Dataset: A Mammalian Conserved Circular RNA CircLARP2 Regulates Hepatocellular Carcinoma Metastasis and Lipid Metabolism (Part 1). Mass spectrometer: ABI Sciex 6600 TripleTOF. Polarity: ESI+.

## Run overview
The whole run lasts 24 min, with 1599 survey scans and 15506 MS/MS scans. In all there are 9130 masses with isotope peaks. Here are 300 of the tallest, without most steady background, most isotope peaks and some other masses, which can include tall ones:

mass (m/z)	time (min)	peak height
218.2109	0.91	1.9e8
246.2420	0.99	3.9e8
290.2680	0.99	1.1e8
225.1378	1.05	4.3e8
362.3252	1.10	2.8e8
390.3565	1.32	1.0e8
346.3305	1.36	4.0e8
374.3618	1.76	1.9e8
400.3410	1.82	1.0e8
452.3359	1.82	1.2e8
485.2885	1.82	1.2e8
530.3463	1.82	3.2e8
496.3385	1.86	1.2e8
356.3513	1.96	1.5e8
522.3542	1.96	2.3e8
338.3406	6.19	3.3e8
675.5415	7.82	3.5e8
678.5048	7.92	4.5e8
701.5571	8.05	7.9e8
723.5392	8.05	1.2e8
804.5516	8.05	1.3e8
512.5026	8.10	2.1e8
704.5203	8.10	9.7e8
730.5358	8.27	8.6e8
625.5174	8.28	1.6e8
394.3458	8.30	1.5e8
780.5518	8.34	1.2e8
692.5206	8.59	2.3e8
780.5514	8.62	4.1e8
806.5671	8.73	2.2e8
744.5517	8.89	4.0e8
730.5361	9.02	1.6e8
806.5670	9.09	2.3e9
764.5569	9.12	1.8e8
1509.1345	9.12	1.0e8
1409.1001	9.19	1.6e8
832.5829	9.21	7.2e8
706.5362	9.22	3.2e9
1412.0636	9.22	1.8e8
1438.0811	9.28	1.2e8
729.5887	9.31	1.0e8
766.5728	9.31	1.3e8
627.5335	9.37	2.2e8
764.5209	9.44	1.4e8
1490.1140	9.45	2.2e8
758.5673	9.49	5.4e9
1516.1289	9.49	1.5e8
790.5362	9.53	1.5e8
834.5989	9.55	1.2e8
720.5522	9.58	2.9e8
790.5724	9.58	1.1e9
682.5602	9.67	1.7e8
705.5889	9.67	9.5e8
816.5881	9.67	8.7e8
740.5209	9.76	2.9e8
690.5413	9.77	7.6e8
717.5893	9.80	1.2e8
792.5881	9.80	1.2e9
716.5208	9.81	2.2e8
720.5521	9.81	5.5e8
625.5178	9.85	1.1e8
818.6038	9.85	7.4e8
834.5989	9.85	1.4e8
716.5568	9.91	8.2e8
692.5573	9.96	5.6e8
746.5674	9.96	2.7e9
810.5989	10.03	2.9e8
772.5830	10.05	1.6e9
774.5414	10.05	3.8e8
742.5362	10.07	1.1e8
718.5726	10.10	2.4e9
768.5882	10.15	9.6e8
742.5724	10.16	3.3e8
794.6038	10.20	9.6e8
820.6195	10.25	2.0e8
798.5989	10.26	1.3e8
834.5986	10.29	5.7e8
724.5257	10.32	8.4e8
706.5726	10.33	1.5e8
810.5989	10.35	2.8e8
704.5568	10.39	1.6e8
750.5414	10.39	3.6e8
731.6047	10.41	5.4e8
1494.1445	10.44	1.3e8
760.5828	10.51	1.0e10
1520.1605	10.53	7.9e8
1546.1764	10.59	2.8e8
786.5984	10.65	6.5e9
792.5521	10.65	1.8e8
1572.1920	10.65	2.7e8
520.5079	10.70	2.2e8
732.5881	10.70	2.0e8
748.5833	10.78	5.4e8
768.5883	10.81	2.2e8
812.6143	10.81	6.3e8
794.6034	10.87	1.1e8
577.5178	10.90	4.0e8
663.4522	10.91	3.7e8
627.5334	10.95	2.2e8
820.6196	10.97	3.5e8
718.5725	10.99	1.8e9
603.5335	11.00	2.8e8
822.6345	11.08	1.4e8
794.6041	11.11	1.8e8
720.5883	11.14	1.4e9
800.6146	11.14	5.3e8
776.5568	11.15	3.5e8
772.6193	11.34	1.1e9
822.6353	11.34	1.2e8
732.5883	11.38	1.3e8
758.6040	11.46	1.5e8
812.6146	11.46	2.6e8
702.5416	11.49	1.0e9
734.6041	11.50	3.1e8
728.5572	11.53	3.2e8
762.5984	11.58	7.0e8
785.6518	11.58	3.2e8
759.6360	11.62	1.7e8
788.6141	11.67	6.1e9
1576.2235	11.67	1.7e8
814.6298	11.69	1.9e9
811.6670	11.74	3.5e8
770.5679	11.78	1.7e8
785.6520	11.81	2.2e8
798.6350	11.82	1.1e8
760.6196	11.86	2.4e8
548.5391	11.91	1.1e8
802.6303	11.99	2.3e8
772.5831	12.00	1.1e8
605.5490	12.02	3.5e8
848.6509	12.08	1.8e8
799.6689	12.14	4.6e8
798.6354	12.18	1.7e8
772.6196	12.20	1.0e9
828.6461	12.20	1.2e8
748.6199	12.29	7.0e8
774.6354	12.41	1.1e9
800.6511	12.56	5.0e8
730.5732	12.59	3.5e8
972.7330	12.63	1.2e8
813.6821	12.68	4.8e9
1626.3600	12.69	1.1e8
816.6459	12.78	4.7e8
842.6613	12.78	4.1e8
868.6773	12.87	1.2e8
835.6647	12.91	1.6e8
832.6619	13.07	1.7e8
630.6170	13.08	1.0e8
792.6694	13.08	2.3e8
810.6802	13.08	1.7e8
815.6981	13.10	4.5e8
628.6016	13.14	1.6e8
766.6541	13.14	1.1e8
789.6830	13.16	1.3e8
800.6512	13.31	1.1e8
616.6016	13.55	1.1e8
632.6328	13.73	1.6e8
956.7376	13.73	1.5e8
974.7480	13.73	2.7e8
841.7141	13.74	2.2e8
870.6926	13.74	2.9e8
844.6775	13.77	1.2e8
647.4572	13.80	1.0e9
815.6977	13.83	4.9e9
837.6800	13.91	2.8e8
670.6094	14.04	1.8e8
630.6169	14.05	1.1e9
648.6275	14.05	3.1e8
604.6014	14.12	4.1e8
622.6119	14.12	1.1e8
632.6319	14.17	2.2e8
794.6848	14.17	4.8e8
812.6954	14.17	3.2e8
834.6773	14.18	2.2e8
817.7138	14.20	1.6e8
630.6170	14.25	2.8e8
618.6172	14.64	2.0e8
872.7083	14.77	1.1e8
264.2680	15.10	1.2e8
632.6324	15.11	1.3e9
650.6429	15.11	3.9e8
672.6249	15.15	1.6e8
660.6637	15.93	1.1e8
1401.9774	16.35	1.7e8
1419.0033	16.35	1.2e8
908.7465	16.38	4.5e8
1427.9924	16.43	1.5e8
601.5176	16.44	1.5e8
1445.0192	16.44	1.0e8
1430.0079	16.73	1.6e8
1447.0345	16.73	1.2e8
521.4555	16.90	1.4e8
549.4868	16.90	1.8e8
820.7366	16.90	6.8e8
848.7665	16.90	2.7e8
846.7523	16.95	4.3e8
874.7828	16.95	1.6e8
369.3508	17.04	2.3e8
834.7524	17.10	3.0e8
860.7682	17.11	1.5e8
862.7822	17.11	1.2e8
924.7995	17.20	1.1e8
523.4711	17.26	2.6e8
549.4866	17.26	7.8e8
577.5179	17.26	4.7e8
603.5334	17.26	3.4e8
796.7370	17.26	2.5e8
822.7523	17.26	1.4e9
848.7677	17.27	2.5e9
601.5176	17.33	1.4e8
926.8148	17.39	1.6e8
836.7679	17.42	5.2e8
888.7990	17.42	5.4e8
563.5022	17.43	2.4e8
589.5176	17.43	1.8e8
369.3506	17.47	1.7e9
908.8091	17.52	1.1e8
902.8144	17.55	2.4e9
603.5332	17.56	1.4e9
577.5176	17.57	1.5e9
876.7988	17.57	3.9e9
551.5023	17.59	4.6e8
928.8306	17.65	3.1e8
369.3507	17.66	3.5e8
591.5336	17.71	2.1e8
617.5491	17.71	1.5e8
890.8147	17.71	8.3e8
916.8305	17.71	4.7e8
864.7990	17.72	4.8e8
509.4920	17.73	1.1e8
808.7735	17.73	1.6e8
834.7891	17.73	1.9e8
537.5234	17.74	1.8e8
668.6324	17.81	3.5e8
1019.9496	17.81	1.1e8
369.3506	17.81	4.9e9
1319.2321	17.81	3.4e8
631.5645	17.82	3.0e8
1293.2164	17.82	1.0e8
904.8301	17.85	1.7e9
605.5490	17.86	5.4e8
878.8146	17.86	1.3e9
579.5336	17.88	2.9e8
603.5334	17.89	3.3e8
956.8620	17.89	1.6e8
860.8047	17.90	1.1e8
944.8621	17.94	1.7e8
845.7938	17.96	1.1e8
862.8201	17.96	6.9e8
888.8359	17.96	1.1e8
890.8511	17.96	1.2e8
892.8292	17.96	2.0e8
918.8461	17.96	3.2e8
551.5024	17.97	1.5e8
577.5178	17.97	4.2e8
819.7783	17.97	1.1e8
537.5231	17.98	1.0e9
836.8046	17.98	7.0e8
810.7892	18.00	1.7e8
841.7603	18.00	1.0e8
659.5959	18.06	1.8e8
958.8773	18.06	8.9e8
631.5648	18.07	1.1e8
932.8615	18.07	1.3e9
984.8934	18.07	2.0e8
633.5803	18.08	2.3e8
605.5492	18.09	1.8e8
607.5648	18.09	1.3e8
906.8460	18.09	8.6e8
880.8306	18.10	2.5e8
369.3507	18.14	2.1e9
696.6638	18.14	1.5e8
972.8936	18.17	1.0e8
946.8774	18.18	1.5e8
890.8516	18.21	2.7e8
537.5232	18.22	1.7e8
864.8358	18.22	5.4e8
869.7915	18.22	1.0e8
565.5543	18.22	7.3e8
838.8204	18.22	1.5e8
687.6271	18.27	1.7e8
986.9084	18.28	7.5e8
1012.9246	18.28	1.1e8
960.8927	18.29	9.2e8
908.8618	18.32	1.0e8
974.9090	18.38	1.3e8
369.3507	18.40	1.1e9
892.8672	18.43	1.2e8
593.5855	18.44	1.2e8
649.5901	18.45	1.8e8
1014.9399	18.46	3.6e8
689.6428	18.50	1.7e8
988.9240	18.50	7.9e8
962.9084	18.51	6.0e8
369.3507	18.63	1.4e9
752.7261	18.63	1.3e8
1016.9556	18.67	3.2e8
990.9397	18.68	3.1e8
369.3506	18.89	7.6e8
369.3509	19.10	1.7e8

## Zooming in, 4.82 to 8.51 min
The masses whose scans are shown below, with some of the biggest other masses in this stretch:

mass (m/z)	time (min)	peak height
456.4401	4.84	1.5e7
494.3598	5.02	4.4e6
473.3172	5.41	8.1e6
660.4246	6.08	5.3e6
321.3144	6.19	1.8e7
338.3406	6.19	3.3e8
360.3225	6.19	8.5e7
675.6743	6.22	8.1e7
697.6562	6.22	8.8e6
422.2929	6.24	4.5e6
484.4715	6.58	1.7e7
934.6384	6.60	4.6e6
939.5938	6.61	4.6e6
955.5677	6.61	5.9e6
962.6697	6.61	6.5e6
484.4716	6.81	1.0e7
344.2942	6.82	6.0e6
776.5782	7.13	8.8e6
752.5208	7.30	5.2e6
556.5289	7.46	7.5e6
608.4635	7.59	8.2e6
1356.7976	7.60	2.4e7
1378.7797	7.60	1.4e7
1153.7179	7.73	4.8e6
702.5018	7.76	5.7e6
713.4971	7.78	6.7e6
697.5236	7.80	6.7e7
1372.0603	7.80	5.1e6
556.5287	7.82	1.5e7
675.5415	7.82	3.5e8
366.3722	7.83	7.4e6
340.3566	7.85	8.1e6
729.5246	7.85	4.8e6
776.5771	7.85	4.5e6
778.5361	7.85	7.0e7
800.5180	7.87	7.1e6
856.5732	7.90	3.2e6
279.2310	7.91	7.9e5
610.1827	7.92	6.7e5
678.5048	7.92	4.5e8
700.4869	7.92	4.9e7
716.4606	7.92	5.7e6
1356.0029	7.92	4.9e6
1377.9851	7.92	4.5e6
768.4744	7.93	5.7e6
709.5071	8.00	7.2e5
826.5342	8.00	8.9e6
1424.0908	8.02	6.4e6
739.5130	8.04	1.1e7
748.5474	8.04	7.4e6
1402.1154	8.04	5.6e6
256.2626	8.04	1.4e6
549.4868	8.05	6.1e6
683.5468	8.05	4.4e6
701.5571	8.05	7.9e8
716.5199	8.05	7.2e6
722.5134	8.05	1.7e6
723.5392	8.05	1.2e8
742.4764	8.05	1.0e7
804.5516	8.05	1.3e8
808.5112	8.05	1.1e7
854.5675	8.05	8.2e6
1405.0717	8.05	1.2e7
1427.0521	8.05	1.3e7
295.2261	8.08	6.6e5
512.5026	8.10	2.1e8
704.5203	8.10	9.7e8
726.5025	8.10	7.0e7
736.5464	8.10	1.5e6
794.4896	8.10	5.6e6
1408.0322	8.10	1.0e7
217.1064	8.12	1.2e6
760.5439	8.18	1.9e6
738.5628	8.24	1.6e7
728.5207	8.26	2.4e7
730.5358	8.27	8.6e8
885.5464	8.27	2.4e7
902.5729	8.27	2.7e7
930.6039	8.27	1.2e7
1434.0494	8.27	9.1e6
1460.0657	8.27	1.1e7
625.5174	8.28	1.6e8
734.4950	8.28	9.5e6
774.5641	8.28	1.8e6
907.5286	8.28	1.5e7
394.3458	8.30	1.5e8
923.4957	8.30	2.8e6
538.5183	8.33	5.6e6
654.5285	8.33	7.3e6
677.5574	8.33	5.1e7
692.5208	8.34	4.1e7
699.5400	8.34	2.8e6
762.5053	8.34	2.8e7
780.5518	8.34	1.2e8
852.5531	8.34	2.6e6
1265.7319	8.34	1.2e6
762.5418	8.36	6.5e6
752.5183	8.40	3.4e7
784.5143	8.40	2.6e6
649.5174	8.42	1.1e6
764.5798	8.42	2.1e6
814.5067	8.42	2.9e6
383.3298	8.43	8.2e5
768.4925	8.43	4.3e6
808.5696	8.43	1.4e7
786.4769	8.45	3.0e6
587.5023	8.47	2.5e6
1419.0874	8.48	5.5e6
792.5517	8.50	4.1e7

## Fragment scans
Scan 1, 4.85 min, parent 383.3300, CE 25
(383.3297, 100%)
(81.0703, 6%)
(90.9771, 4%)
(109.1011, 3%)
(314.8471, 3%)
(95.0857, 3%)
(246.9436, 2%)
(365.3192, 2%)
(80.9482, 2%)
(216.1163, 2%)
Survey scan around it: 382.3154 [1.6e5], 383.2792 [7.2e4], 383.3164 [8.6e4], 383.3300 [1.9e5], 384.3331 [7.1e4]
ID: Tentative composition C27H43O+. The call may need more than this one scan.
Annotated peaks: 81.0703: C6H9+ | 95.0857: C7H11+ | 109.1011: C8H13+ | 383.3297: C27H43O+ precursor
Candidates, with the chance of each: 3,5-cholestadien-7-one, CC(C)CCCC(C)C1CCC2C3C(=O)C=C4C=CCCC4(C)C3CCC12C as [M+H]+ 0.37 | CC(C)CCCC(C)C1CCC2C3=CC=C4CC(=O)CCC4(C)C3CCC21C as [M+H]+ 0.09 | 7-Oxocholesterol, CC(C)CCCC(C)C1CCC2C3C(=O)C=C4CC(O)CCC4(C)C3CCC12C as [M+H-H2O]+ 0.03 | CC(C)CCCC(C)C1CCC2C3C(C=O)=C4C=CCCC4(C)C3CCC12C as [M+H]+ 0.03 | something else 0.48

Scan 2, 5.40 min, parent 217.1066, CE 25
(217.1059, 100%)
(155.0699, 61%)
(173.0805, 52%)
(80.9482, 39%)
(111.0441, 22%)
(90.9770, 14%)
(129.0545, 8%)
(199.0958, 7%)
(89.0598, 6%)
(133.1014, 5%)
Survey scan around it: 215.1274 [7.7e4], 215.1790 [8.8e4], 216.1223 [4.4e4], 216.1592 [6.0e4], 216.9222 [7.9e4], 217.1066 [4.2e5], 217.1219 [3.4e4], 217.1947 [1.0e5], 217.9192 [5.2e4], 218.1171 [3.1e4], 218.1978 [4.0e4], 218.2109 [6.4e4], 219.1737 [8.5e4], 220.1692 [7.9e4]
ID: Ion C10H17O5+, likely [M+H]+ of C10H16O5; structure open.
Annotated peaks: 89.0598: C4H9O2+ (C6H8O3 lost) | 111.0441: C6H7O2+ (C4H10O3 lost) | 129.0545: C6H9O3+ (C4H8O2 lost) | 155.0699: C8H11O3+ (C2H6O2 lost) | 173.0805: C8H13O4+ (C2H4O lost) | 199.0958: C10H15O4+ (H2O lost) | 217.1059: C10H17O5+ precursor
Candidates, with the chance of each: Lactone G (AA-DEG), O=C1CCCCC(=O)OCCOCCO1 as [M+H]+ 0.29 | bis(2-hydroxyethyl) hexanedioate, O=C(CCCCC(=O)OCCO)OCCO as [M+H-H2O]+ 0.05 | something else 0.66

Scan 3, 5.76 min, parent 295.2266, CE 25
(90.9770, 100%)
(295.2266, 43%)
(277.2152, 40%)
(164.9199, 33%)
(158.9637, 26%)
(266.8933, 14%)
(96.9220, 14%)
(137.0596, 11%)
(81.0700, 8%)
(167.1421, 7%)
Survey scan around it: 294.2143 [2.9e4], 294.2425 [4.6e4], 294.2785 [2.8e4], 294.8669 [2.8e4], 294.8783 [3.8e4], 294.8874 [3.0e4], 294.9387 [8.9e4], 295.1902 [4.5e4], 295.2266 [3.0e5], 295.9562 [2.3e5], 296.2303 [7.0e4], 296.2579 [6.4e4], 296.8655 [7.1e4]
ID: Ion C18H31O3+, likely [M+H]+ of C18H30O3; structure open. Some main peaks are unassigned, so the spectrum may be mixed.

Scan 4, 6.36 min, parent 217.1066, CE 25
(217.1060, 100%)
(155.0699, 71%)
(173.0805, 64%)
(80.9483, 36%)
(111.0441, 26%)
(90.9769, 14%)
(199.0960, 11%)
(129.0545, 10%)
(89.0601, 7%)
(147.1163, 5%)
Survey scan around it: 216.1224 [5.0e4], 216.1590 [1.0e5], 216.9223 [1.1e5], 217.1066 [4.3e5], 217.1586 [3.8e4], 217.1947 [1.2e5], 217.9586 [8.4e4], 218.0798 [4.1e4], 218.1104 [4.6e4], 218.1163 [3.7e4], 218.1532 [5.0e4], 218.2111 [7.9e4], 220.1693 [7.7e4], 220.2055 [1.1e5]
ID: Ion C10H17O5+, likely [M+H]+ of C10H16O5; structure open.
Annotated peaks: 89.0601: C4H9O2+ (C6H8O3 lost) | 111.0441: C6H7O2+ (C4H10O3 lost) | 129.0545: C6H9O3+ (C4H8O2 lost) | 155.0699: C8H11O3+ (C2H6O2 lost) | 173.0805: C8H13O4+ (C2H4O lost) | 199.0960: C10H15O4+ (H2O lost) | 217.1060: C10H17O5+ precursor
Candidates, with the chance of each: Lactone G (AA-DEG), O=C1CCCCC(=O)OCCOCCO1 as [M+H]+ 0.29 | bis(2-hydroxyethyl) hexanedioate, O=C(CCCCC(=O)OCCO)OCCO as [M+H-H2O]+ 0.05 | something else 0.66

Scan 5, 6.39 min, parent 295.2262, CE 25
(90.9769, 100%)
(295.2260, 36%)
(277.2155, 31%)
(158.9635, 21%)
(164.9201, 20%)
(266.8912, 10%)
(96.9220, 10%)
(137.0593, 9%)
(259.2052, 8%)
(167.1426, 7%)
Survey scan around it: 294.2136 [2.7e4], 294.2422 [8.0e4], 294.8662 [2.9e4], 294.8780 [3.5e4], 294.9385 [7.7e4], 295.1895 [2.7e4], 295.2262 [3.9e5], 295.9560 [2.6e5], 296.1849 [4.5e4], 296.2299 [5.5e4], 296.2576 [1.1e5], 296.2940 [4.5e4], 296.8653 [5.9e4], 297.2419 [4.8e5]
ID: Ion C18H31O3+, likely [M+H]+ of C18H30O3; structure open. Some main peaks are unassigned, so the spectrum may be mixed.

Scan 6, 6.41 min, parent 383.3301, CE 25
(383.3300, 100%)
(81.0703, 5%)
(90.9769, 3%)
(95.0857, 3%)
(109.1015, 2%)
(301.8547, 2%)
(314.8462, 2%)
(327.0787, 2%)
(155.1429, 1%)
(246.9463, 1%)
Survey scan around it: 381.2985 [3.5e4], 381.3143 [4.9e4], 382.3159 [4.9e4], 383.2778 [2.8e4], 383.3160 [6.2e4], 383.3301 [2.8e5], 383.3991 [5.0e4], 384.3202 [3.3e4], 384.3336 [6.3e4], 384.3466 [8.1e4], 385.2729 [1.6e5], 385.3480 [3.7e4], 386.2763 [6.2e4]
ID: Ion C27H43O+, likely [M+H]+ of C27H42O; structure open.
Annotated peaks: 81.0703: C6H9+ | 95.0857: C7H11+ | 109.1015: C8H13+ | 155.1429: C10H19O+ | 383.3300: C27H43O+ precursor
Candidates for C27H42O [M+H]+, with the chance of each: 3,5-cholestadien-7-one, CC(C)CCCC(C)C1CCC2C3C(=O)C=C4C=CCCC4(C)C3CCC12C 0.15 | CC(C)CCCC(C)C1CCC2C3C(C=O)=C4C=CCCC4(C)C3CCC12C 0.09 | CC(C)CCCC(C)C1CCC2C3C=CC4=CC(O)C=CC4(C)C3CCC12C 0.08 | CC(C)CCCC(C)C1CCC2C3CC(=O)C4=CC=CCC4(C)C3CCC12C 0.04 | CC(C)CCCC(C)C1CCC2C3CC=C4C(=O)C=CCC4(C)C3CCC12C 0.03 | something else 0.61

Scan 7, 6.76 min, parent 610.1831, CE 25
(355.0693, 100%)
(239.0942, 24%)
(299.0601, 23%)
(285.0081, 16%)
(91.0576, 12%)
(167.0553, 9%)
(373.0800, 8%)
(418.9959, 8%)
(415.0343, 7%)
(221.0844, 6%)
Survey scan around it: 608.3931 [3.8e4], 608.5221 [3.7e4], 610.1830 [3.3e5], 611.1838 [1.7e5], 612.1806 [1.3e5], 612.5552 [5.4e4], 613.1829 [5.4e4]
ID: Likely siloxane background ion.

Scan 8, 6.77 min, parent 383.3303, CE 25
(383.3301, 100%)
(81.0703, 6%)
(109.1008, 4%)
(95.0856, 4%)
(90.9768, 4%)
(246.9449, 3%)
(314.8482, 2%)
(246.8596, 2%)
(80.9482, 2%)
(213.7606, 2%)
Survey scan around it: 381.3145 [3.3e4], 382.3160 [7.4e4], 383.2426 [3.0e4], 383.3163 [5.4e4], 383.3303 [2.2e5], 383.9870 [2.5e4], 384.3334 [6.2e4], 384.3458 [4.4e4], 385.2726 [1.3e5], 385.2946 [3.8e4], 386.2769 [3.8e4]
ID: Ion C27H43O+, likely [M+H]+ of C27H42O; structure open.
Annotated peaks: 81.0703: C6H9+ | 95.0856: C7H11+ | 109.1008: C8H13+ | 383.3301: C27H43O+ precursor
Candidates for C27H42O [M+H]+, with the chance of each: 3,5-cholestadien-7-one, CC(C)CCCC(C)C1CCC2C3C(=O)C=C4C=CCCC4(C)C3CCC12C 0.15 | CC(C)CCCC(C)C1CCC2C3C(C=O)=C4C=CCCC4(C)C3CCC12C 0.09 | CC(C)CCCC(C)C1CCC2C3C=CC4=CC(O)C=CC4(C)C3CCC12C 0.08 | CC(C)CCCC(C)C1CCC2C3CC(=O)C4=CC=CCC4(C)C3CCC12C 0.04 | CC(C)CCCC(C)C1CCC2C3CC=C4C(=O)C=CCC4(C)C3CCC12C 0.03 | something else 0.61

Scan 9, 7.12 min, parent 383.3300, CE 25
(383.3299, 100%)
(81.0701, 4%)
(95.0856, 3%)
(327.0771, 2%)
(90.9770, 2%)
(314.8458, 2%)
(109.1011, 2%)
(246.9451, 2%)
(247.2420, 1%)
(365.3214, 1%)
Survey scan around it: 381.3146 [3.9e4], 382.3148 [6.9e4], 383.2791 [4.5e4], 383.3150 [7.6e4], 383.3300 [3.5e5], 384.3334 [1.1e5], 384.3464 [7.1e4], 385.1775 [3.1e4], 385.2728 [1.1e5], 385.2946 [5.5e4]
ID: Ion formula C27H43O+; adduct and structure open. A better scan would help confirm this.
Annotated peaks: 81.0701: C6H9+ | 95.0856: C7H11+ | 109.1011: C8H13+ | 247.2420: C18H31+ (C9H12O lost) | 365.3214: C27H41+ (H2O lost) | 383.3299: C27H43O+ precursor
Candidates, with the chance of each: 3,5-cholestadien-7-one, CC(C)CCCC(C)C1CCC2C3C(=O)C=C4C=CCCC4(C)C3CCC12C as [M+H]+ 0.25 | Cholest-4,6-Dien-3-One, CC(C)CCCC(C)C1CCC2C3C=CC4=CC(=O)CCC4(C)C3CCC12C as [M+H]+ 0.20 | CC(C)CCCC(C)C1CCC2C3C(C=O)=C4C=CCCC4(C)C3CCC12C as [M+H]+ 0.04 | 7-Oxocholesterol, CC(C)CCCC(C)C1CCC2C3C(=O)C=C4CC(O)CCC4(C)C3CCC12C as [M+H-H2O]+ 0.03 | something else 0.48

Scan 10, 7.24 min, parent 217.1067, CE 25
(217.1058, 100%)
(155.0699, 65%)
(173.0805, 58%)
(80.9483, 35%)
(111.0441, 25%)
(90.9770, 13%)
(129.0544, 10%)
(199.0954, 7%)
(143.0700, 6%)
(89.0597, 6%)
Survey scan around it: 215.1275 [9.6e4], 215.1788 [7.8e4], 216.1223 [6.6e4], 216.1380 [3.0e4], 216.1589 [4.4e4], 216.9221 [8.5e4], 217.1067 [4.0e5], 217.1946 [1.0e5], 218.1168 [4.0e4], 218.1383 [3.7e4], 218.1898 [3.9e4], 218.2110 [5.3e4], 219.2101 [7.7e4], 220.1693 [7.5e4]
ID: Ion C10H17O5+, likely [M+H]+ of C10H16O5; structure open.
Annotated peaks: 89.0597: C4H9O2+ (C6H8O3 lost) | 111.0441: C6H7O2+ (C4H10O3 lost) | 129.0544: C6H9O3+ (C4H8O2 lost) | 143.0700: C7H11O3+ (C3H6O2 lost) | 155.0699: C8H11O3+ (C2H6O2 lost) | 173.0805: C8H13O4+ (C2H4O lost) | 217.1058: C10H17O5+ precursor
Candidates, with the chance of each: Lactone G (AA-DEG), O=C1CCCCC(=O)OCCOCCO1 as [M+H]+ 0.29 | bis(2-hydroxyethyl) hexanedioate, O=C(CCCCC(=O)OCCO)OCCO as [M+H-H2O]+ 0.05 | something else 0.66

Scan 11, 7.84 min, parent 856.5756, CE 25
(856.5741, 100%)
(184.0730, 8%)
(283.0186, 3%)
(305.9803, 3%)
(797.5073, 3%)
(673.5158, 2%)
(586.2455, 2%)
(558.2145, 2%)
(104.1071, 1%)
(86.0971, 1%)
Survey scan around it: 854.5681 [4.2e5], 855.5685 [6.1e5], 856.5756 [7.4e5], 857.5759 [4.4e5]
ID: Low-mass fragments fit 104.1071 C5H14NO+. Commonly read as 104.1071 (choline), though other structures fit. No confident formula. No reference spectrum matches.

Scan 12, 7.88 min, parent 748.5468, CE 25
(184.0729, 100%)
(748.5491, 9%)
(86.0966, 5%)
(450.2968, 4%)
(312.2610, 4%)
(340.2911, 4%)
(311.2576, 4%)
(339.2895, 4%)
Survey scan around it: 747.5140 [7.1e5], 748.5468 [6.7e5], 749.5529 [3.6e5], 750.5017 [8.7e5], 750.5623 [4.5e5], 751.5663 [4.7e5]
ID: Tentatively the lipid PS O-34:1 (C40H78NO9P, [M+H]+).
Annotated peaks: 86.0966: C5H12N+ | 184.0729: C5H15NO4P+ | 450.2968: C22H45NO6P+ | 748.5491: C40H79NO9P+ precursor

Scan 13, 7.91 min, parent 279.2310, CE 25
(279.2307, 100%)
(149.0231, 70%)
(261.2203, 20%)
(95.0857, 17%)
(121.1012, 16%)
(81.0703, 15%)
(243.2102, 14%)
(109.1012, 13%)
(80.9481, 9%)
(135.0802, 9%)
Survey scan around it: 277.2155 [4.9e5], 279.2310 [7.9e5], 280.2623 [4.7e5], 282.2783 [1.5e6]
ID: Ion formula C18H31O2+; adduct and structure open. Class: Fatty Acyls.
Annotated peaks: 81.0703: C6H9+ (C12H22O2 lost) | 95.0857: C7H11+ (C11H20O2 lost) | 109.1012: C8H13+ (C10H18O2 lost) | 121.1012: C9H13+ (C9H18O2 lost) | 135.0802: C9H11O+ (C9H20O lost) | 243.2102: C18H27+ (2 H2O lost) | 279.2307: C18H31O2+ precursor

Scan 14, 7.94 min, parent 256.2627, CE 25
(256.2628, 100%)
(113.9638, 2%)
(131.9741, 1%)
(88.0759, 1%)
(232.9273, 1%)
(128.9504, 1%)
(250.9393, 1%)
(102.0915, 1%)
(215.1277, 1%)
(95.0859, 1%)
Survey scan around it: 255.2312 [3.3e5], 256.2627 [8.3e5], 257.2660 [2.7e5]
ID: Ion formula C16H34NO+; adduct and structure open. A better scan would help confirm this.

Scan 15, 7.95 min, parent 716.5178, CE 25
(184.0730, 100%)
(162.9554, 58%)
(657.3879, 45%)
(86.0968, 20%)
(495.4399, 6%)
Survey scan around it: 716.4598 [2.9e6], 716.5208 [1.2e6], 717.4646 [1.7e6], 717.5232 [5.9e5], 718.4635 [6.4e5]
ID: Tentative composition C39H75NO8P+. The spectrum may be mixed.
Annotated peaks: 86.0968: C5H12N+ | 184.0730: C5H15NO4P+ | 495.4399: C31H59O4+

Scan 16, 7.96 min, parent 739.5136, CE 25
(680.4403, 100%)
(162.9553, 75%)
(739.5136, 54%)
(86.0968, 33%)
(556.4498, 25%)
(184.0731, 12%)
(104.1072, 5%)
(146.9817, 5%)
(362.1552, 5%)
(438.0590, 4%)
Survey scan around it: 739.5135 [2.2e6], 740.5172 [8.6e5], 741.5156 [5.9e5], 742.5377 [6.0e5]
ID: Probably SM 34:2;O2, C39H77N2O6P, as [M+K]+. This ion alone may not settle the call.
Annotated peaks: 86.0968: C5H12N+ | 104.1072: C5H14NO+ | 162.9553: C2H5KO4P+ | 680.4403: C36H68KNO6P+ (C3H9N lost) | 739.5136: C39H77KN2O6P+ precursor

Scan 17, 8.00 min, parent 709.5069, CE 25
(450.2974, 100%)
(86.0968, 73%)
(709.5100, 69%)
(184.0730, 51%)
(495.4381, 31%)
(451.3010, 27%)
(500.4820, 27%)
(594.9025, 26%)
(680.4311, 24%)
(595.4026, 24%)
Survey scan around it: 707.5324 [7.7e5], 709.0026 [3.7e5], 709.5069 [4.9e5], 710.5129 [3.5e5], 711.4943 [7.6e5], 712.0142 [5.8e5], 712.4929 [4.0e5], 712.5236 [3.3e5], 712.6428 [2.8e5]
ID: Low-mass fragments fit 86.0968 C5H12N+. No confident formula. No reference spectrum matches.

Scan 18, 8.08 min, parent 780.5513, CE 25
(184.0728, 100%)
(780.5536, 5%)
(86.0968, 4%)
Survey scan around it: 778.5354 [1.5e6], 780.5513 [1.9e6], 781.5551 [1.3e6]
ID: Ion C44H79NO8P+, likely [M+H]+ of C44H78NO8P; structure open. Class: Glycerophospholipids.
Annotated peaks: 184.0728: C5H15NO4P+ | 780.5536: C44H79NO8P+ precursor

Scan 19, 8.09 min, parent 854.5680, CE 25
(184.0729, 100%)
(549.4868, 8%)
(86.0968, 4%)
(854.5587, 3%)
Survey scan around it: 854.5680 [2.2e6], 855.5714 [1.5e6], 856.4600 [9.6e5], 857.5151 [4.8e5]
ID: PC 42:10, C50H80NO8P, [M+H]+; phosphatidylcholine by its class-specific fragments.
Annotated peaks: 86.0968: C5H12N+ | 184.0729: C5H15NO4P+ | 549.4868: C35H65O4+

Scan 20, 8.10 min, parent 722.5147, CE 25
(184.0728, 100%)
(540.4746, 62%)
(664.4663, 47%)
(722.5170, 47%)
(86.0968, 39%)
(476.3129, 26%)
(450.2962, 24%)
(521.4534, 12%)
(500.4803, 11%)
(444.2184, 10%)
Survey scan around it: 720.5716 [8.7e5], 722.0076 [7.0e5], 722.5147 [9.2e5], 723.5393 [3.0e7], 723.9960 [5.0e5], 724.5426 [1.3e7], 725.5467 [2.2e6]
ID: Low-mass fragments fit 86.0968 C5H12N+. No confident formula. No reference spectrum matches.

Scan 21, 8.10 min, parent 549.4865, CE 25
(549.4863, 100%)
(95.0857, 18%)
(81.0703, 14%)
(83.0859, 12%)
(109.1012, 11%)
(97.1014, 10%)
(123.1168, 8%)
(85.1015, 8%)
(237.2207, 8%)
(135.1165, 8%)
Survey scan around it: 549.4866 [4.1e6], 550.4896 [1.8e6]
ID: Ion formula C35H65O4+; adduct and structure open. Class: Glycerolipids.
Annotated peaks: 81.0703: C6H9+ | 83.0859: C6H11+ | 85.1015: C6H13+ | 95.0857: C7H11+ | 97.1014: C7H13+ | 109.1012: C8H13+ | 123.1168: C9H15+ | 135.1165: C10H15+ | 237.2207: C16H29O+ | 549.4863: C35H65O4+ precursor

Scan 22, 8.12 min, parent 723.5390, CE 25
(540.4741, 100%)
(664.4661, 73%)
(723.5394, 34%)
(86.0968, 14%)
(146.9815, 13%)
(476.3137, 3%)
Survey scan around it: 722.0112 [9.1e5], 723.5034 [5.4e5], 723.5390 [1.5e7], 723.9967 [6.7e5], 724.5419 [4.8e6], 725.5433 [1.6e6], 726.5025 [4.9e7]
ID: Elutes with scan 16, and the two masses fit one molecule, C39H77N2O6P, as [M+K]+ there and [M+Na]+ here. Lipid SM 34:2;O2 (C39H77N2O6P, [M+Na]+); chains and positions are not fixed.
Annotated peaks: 86.0968: C5H12N+ | 146.9815: C2H5NaO4P+ | 540.4741: C34H63NNaO2+ (C5H14NO4P lost) | 664.4661: C36H68NNaO6P+ (C3H9N lost) | 723.5394: C39H77N2NaO6P+ precursor

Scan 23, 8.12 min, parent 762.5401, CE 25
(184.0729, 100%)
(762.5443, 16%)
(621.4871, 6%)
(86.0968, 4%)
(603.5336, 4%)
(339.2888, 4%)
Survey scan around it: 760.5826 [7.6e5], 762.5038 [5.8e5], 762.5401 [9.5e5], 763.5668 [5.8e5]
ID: Lipid: PC O-36:7 (C44H76NO7P, [M+H]+).
Annotated peaks: 86.0968: C5H12N+ | 184.0729: C5H15NO4P+ | 762.5443: C44H77NO7P+ precursor

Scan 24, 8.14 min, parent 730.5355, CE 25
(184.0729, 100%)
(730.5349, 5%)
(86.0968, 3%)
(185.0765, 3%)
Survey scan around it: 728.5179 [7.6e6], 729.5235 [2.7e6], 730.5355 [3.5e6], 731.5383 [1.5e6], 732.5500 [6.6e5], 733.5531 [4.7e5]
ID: Lipid: PC 32:2 (C40H76NO8P, [M+H]+).
Annotated peaks: 184.0729: C5H15NO4P+ | 730.5349: C40H77NO8P+ precursor

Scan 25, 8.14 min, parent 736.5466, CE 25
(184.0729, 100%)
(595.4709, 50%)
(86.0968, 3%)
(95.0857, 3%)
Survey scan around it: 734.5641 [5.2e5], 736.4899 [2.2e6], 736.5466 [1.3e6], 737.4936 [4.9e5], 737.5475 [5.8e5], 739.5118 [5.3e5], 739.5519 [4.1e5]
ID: Ranked ion formulas (unconfirmed): C39H79NO9P+, score 0.88. If right, neutral C39H78NO9P, [M+H]+. Under C39H79NO9P+: fragments: 595.4709 C32H68O7P+, 184.0729 C5H15NO4P+. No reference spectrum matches. The spectrum may be mixed.

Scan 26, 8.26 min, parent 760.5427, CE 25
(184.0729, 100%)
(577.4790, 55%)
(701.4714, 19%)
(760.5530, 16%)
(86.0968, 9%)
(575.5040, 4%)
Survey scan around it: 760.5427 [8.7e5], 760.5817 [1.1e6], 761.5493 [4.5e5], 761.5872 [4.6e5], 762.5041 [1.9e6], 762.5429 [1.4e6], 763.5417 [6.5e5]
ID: Low-mass fragments fit 86.0968 C5H12N+. No confident formula. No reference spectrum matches. The spectrum may be mixed.

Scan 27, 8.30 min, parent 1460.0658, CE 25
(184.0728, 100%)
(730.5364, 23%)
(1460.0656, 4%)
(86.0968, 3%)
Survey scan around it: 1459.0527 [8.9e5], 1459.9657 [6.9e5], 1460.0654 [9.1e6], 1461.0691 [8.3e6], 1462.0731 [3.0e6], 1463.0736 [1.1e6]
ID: Comes out with scan 24, and the two masses fit one molecule, C40H76NO8P, as [M+H]+ there and [2M+H]+ here. Probably PC 32:2, C40H76NO8P, as [2M+H]+. This ion alone may not settle the call.
Annotated peaks: 184.0728: C5H15NO4P+ | 1460.0656: C80H153N2O16P2+ precursor

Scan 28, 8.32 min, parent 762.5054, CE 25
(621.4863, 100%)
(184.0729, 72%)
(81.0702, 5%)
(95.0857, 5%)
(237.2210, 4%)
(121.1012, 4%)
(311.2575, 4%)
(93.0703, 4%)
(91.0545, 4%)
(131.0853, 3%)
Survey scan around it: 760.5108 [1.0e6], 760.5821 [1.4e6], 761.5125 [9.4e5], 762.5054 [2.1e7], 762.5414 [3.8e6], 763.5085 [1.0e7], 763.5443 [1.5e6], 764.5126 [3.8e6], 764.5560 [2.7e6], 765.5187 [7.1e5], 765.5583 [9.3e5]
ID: Ion formula C43H73NO8P+; adduct and structure open.

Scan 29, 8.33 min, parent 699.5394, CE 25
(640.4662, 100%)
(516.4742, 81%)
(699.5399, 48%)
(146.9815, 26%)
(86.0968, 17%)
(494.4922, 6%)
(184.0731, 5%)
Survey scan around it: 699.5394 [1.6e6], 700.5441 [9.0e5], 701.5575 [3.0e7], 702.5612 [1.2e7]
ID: Ion C37H77N2NaO6P+, likely [M+Na]+ of C37H77N2O6P; structure open.
Annotated peaks: 86.0968: C5H12N+ | 146.9815: C2H5NaO4P+ | 494.4922: C32H64NO2+ | 516.4742: C32H63NNaO2+ (C5H14NO4P lost) | 640.4662: C34H68NNaO6P+ (C3H9N lost) | 699.5399: C37H77N2NaO6P+ precursor

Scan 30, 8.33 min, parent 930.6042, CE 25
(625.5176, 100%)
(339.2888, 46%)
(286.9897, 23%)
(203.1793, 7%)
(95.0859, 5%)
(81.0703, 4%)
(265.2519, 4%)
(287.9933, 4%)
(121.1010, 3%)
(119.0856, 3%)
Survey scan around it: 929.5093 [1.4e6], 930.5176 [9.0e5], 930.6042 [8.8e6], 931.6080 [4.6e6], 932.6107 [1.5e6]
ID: Tentatively the lipid PI 40:5 (C49H85O13P, [M+NH4]+).
Annotated peaks: 95.0859: C7H11+ | 203.1793: C15H23+ | 339.2888: C21H39O3+

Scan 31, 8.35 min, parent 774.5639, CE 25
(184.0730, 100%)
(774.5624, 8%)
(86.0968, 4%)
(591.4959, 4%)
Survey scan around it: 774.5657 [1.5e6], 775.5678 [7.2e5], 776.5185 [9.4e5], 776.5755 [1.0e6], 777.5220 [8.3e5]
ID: Probably PC 34:2;O, C42H80NO9P, as [M+H]+.
Annotated peaks: 184.0730: C5H15NO4P+ | 774.5624: C42H81NO9P+ precursor

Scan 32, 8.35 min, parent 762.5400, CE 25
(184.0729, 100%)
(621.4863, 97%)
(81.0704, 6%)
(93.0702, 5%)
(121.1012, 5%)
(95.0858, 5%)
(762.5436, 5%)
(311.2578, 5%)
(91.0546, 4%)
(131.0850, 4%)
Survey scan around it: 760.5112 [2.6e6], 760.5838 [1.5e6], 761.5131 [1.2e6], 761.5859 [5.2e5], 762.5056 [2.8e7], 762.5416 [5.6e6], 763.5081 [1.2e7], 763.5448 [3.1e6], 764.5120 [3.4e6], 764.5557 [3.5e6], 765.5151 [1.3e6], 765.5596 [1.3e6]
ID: Low-mass fragments fit 121.1012 C9H13+, 95.0858 C7H11+, 93.0702 C7H9+, 81.0704 C6H9+. No confident formula. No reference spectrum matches. The spectrum may be mixed.

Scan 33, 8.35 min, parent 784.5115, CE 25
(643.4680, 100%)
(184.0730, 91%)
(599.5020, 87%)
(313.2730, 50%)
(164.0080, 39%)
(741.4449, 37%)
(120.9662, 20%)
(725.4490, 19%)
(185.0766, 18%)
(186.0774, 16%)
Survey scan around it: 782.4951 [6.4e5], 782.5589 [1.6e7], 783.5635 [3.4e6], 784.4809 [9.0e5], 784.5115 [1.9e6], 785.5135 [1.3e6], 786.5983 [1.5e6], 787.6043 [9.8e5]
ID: Ion formula C42H75NO10P+; adduct and structure open.

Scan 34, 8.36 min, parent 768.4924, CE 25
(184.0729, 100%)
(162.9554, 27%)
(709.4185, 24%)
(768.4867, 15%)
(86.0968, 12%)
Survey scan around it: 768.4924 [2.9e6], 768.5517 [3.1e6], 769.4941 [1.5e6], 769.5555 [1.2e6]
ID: Ion C40H76KNO8P+, likely [M+K]+ of C40H76NO8P; structure open. Class: Glycerophospholipids. This ion alone may not settle the call. The spectrum may be mixed.
Annotated peaks: 86.0968: C5H12N+ | 162.9554: C2H5KO4P+ | 768.4867: C40H76KNO8P+ precursor

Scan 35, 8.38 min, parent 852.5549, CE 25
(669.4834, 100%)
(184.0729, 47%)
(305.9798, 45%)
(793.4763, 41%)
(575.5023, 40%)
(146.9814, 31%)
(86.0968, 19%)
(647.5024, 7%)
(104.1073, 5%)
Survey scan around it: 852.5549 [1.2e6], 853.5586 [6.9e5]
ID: Tentative composition C43H83NO13P+. This ion alone may not settle the call.
Annotated peaks: 184.0729: C5H15NO4P+ | 575.5023: C37H67O4+ | 647.5024: C36H72O7P+ | 669.4834: C37H67NO9+•

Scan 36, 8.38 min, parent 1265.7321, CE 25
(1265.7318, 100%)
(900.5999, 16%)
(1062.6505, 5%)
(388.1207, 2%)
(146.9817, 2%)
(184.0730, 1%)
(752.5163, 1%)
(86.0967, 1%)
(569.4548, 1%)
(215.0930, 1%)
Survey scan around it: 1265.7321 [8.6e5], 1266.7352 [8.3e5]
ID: Tentative composition C60H110N2NaO24+. This ion alone may not settle the call.
Annotated peaks: 86.0967: C5H12N+ | 752.5163: C38H74NO13+ | 900.5999: C46H87NNaO14+ | 1265.7318: C60H110N2NaO24+ precursor

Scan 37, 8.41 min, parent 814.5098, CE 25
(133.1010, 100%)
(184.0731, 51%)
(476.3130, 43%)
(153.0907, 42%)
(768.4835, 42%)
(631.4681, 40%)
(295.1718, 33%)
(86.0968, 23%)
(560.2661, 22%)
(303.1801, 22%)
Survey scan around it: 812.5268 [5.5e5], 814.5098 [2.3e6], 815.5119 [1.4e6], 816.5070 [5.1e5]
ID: Low-mass fragments fit 133.1010 C10H13+, 86.0968 C5H12N+. No confident formula. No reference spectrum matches.

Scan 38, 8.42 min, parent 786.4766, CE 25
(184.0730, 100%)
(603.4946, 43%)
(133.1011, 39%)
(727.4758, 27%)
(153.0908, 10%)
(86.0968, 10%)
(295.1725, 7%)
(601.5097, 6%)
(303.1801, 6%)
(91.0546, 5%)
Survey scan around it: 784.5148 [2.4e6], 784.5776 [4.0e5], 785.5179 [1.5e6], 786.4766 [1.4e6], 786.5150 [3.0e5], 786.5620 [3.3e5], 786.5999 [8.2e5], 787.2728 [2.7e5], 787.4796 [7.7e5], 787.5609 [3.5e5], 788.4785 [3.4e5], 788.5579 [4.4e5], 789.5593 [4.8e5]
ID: Low-mass fragments fit 133.1011 C10H13+, 86.0968 C5H12N+. No confident formula. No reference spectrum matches. The spectrum may be mixed.

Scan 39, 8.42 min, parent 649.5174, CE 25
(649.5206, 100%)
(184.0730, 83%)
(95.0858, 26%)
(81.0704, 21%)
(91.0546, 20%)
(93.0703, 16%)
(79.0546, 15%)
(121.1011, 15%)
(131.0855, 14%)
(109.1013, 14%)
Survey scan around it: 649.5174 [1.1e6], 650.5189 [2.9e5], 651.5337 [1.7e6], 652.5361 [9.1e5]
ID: Ranked ion formulas (unconfirmed): C43H69O4+, score 0.86. If right, neutral C43H68O4, [M+H]+. Under C43H69O4+: fragments: 131.0855 C10H11+, 121.1011 C9H13+, 109.1013 C8H13+, 95.0858 C7H11+, 93.0703 C7H9+, 91.0546 C7H7+, 81.0704 C6H9+, 79.0546 C6H7+. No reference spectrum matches.

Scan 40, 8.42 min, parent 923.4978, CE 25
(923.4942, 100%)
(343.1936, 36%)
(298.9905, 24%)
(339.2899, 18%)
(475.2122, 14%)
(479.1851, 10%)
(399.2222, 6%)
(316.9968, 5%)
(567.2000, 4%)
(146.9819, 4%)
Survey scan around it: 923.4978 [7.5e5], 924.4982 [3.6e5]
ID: No confident formula. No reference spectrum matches.

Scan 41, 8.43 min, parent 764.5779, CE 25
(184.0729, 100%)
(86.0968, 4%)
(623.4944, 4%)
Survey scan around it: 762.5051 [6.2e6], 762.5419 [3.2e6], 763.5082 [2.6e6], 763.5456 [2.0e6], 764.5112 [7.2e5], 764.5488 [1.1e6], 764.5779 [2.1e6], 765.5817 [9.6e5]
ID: Tentatively the lipid PC 33:0;O (C41H82NO9P, [M+H]+). A better scan would help confirm this.
Annotated peaks: 184.0729: C5H15NO4P+

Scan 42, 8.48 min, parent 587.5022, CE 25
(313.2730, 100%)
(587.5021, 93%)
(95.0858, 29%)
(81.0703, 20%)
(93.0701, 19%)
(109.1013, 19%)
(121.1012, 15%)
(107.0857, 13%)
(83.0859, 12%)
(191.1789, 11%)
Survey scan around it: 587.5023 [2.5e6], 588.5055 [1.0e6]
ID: Tentative composition C38H67O4+.
Annotated peaks: 81.0703: C6H9+ | 83.0859: C6H11+ | 93.0701: C7H9+ | 95.0858: C7H11+ | 107.0857: C8H11+ | 109.1013: C8H13+ | 121.1012: C9H13+ | 191.1789: C14H23+ | 313.2730: C19H37O3+ | 587.5021: C38H67O4+ precursor

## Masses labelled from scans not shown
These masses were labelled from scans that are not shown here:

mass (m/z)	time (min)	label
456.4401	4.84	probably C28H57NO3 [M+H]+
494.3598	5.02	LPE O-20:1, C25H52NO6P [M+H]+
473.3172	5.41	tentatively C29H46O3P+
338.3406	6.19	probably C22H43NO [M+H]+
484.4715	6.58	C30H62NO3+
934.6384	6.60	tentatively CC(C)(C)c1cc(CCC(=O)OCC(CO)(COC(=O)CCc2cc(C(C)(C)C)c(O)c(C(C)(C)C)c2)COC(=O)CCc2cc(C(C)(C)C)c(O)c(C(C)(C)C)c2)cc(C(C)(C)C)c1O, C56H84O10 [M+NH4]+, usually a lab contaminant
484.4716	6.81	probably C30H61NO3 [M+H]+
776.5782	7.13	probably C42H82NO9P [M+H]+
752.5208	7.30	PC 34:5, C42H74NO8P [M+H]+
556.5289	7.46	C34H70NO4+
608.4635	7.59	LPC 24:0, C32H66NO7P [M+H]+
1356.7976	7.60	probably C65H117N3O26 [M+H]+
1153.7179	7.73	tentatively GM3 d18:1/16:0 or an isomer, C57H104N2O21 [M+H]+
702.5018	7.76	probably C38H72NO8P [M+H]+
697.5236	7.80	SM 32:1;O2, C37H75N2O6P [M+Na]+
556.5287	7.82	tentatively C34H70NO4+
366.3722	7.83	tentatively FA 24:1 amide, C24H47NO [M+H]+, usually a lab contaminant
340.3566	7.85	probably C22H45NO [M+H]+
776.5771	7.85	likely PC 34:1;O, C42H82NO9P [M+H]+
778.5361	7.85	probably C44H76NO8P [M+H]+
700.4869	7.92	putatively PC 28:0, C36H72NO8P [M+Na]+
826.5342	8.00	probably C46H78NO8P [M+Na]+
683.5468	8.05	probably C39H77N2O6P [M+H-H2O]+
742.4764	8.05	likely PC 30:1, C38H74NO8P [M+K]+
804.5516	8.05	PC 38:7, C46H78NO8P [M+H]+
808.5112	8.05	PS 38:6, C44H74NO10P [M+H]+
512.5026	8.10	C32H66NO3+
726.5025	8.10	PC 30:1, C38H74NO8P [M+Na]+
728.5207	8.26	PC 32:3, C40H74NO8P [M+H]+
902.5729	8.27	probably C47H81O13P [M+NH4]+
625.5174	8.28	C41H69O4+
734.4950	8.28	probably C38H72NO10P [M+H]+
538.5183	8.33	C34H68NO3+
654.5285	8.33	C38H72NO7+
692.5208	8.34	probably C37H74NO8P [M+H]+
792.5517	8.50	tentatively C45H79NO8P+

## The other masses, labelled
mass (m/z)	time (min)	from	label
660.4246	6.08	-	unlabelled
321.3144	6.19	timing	probably [M+H-NH3]+ of the molecule that gives 338.3406 (C22H43NO)
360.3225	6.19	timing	probably [M+Na]+ of the molecule that gives 338.3406 (C22H43NO)
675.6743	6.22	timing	probably [2M+H]+ of the molecule that gives 338.3406 (C22H43NO)
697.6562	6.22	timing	probably [2M+Na]+ of the molecule that gives 338.3406 (C22H43NO)
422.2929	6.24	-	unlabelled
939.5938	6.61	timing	probably [M+Na]+ of the molecule that gives 934.6384 (C56H84O10), usually a lab contaminant
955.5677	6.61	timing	probably [M+K]+ of the molecule that gives 934.6384 (C56H84O10), usually a lab contaminant
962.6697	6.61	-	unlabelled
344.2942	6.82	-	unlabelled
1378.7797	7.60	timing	probably [M+Na]+ of the molecule that gives 1356.7976 (C65H117N3O26)
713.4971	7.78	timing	probably [M+K]+ of the molecule that gives 697.5236 (SM 32:1;O2)
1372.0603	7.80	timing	probably [2M+Na]+ of the molecule that gives 697.5236 (SM 32:1;O2)
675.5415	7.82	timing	probably [M+H]+ of the molecule that gives 697.5236 (SM 32:1;O2)
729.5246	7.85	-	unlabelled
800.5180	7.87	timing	probably [M+Na]+ of the molecule that gives 778.5361 (C44H76NO8P)
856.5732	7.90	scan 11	unlabelled
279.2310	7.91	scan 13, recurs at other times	C18H31O2+ (perhaps background, or a peak's tail)
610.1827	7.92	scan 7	probably a siloxane background ion
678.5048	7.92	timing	probably [M+H]+ of the molecule that gives 700.4869 (putatively PC 28:0)
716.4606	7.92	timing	probably [M+K]+ of the molecule that gives 700.4869 (putatively PC 28:0)
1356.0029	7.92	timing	probably [2M+H]+ of the molecule that gives 700.4869 (putatively PC 28:0)
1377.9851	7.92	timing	probably [2M+Na]+ of the molecule that gives 700.4869 (putatively PC 28:0)
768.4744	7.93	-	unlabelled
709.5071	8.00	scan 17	unlabelled
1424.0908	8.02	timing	probably [2M+Na]+ of the molecule that gives 723.5392 (SM 34:2;O2)
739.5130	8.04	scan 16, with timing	probably [M+K]+ of the molecule that gives 723.5392 (SM 34:2;O2)
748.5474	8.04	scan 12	tentatively PS O-34:1, C40H78NO9P [M+H]+
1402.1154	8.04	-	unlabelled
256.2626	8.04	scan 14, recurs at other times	probably C16H34NO+ (perhaps background, or a peak's tail)
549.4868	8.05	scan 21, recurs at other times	C35H65O4+ (perhaps background, or a peak's tail)
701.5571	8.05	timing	probably [M+H]+ of the molecule that gives 723.5392 (SM 34:2;O2)
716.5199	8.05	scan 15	tentatively C39H75NO8P+ (the spectrum may be mixed)
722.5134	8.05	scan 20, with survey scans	probably an isotope peak of 722.0092
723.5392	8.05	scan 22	SM 34:2;O2, C39H77N2O6P [M+Na]+
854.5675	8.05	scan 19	PC 42:10, C50H80NO8P [M+H]+
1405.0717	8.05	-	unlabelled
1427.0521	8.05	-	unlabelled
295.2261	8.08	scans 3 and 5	probably C18H30O3 [M+H]+ (the spectrum may be mixed)
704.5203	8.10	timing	probably [M+H]+ of the molecule that gives 726.5025 (PC 30:1)
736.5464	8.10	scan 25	unlabelled
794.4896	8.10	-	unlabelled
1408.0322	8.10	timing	probably [2M+H]+ of the molecule that gives 726.5025 (PC 30:1)
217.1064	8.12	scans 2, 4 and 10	probably C10H16O5 [M+H]+
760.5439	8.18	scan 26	unlabelled
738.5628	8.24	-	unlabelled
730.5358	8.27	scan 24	PC 32:2, C40H76NO8P [M+H]+
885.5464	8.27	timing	probably [M+H]+ of the molecule that gives 902.5729 (C47H81O13P)
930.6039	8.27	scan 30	tentatively PI 40:5, C49H85O13P [M+NH4]+
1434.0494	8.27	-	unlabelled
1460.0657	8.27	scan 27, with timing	probably [2M+H]+ of the molecule that gives 730.5358 (PC 32:2)
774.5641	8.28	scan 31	likely PC 34:2;O, C42H80NO9P [M+H]+
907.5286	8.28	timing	probably [M+Na]+ of the molecule that gives 902.5729 (C47H81O13P)
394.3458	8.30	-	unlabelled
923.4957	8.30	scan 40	unlabelled
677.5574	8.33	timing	probably [M+H]+ of the molecule that gives 699.5400 (C37H77N2O6P)
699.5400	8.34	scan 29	probably C37H77N2O6P [M+Na]+
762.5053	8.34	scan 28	probably C43H73NO8P+
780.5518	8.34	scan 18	probably C44H78NO8P [M+H]+
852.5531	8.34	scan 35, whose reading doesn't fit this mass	unlabelled
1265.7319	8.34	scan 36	tentatively C60H110N2NaO24+
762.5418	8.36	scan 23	PC O-36:7, C44H76NO7P [M+H]+
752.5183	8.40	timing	probably [M+Na]+ of the molecule that gives 768.4925 (C40H76NO8P)
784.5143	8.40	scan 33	probably C42H75NO10P+
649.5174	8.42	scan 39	unlabelled
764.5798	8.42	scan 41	tentatively PC 33:0;O, C41H82NO9P [M+H]+
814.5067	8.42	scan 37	unlabelled
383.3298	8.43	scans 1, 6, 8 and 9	probably C27H42O [M+H]+
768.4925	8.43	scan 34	probably C40H76NO8P [M+K]+ (the spectrum may be mixed)
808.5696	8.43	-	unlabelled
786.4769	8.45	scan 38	unlabelled
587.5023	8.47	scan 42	tentatively C38H67O4+
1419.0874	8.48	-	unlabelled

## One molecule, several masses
- At 6.19 min, 5 masses probably come from one molecule, C22H43NO: 338.3406 [M+H]+, 360.3225 [M+Na]+, 675.6743 [2M+H]+, 697.6562 [2M+Na]+ and 321.3144 [M+H-NH3]+.
- At 6.60 min, 3 masses probably come from one molecule, tentatively CC(C)(C)c1cc(CCC(=O)OCC(CO)(COC(=O)CCc2cc(C(C)(C)C)c(O)c(C(C)(C)C)c2)COC(=O)CCc2cc(C(C)(C)C)c(O)c(C(C)(C)C)c2)cc(C(C)(C)C)c1O (C56H84O10), usually a lab contaminant: 934.6384 [M+NH4]+, 939.5938 [M+Na]+ and 955.5677 [M+K]+.
- At 7.60 min, 2 masses probably come from one molecule, C65H117N3O26: 1356.7976 [M+H]+ and 1378.7797 [M+Na]+.
- At 7.80 min, 4 masses probably come from one molecule, SM 32:1;O2 (C37H75N2O6P): 697.5236 [M+Na]+, 675.5415 [M+H]+, 713.4971 [M+K]+ and 1372.0603 [2M+Na]+.
- At 7.85 min, 2 masses probably come from one molecule, C44H76NO8P: 778.5361 [M+H]+ and 800.5180 [M+Na]+.
- At 7.92 min, 5 masses probably come from one molecule, putatively PC 28:0 (C36H72NO8P): 700.4869 [M+Na]+, 678.5048 [M+H]+, 716.4606 [M+K]+, 1356.0029 [2M+H]+ and 1377.9851 [2M+Na]+.
- At 8.05 min, 4 masses probably come from one molecule, SM 34:2;O2 (C39H77N2O6P): 723.5392 [M+Na]+, 701.5571 [M+H]+, 739.5130 [M+K]+ and 1424.0908 [2M+Na]+.
- At 8.10 min, 3 masses probably come from one molecule, PC 30:1 (C38H74NO8P): 726.5025 [M+Na]+, 704.5203 [M+H]+ and 1408.0322 [2M+H]+.
- At 8.27 min, 2 masses probably come from one molecule, PC 32:2 (C40H76NO8P): 730.5358 [M+H]+ and 1460.0657 [2M+H]+.
- At 8.27 min, 3 masses probably come from one molecule, C47H81O13P: 902.5729 [M+NH4]+, 885.5464 [M+H]+ and 907.5286 [M+Na]+.
- At 8.34 min, 2 masses probably come from one molecule, C37H77N2O6P: 699.5400 [M+Na]+ and 677.5574 [M+H]+.
- At 8.43 min, 2 masses probably come from one molecule, C40H76NO8P: 768.4925 [M+K]+ and 752.5183 [M+Na]+.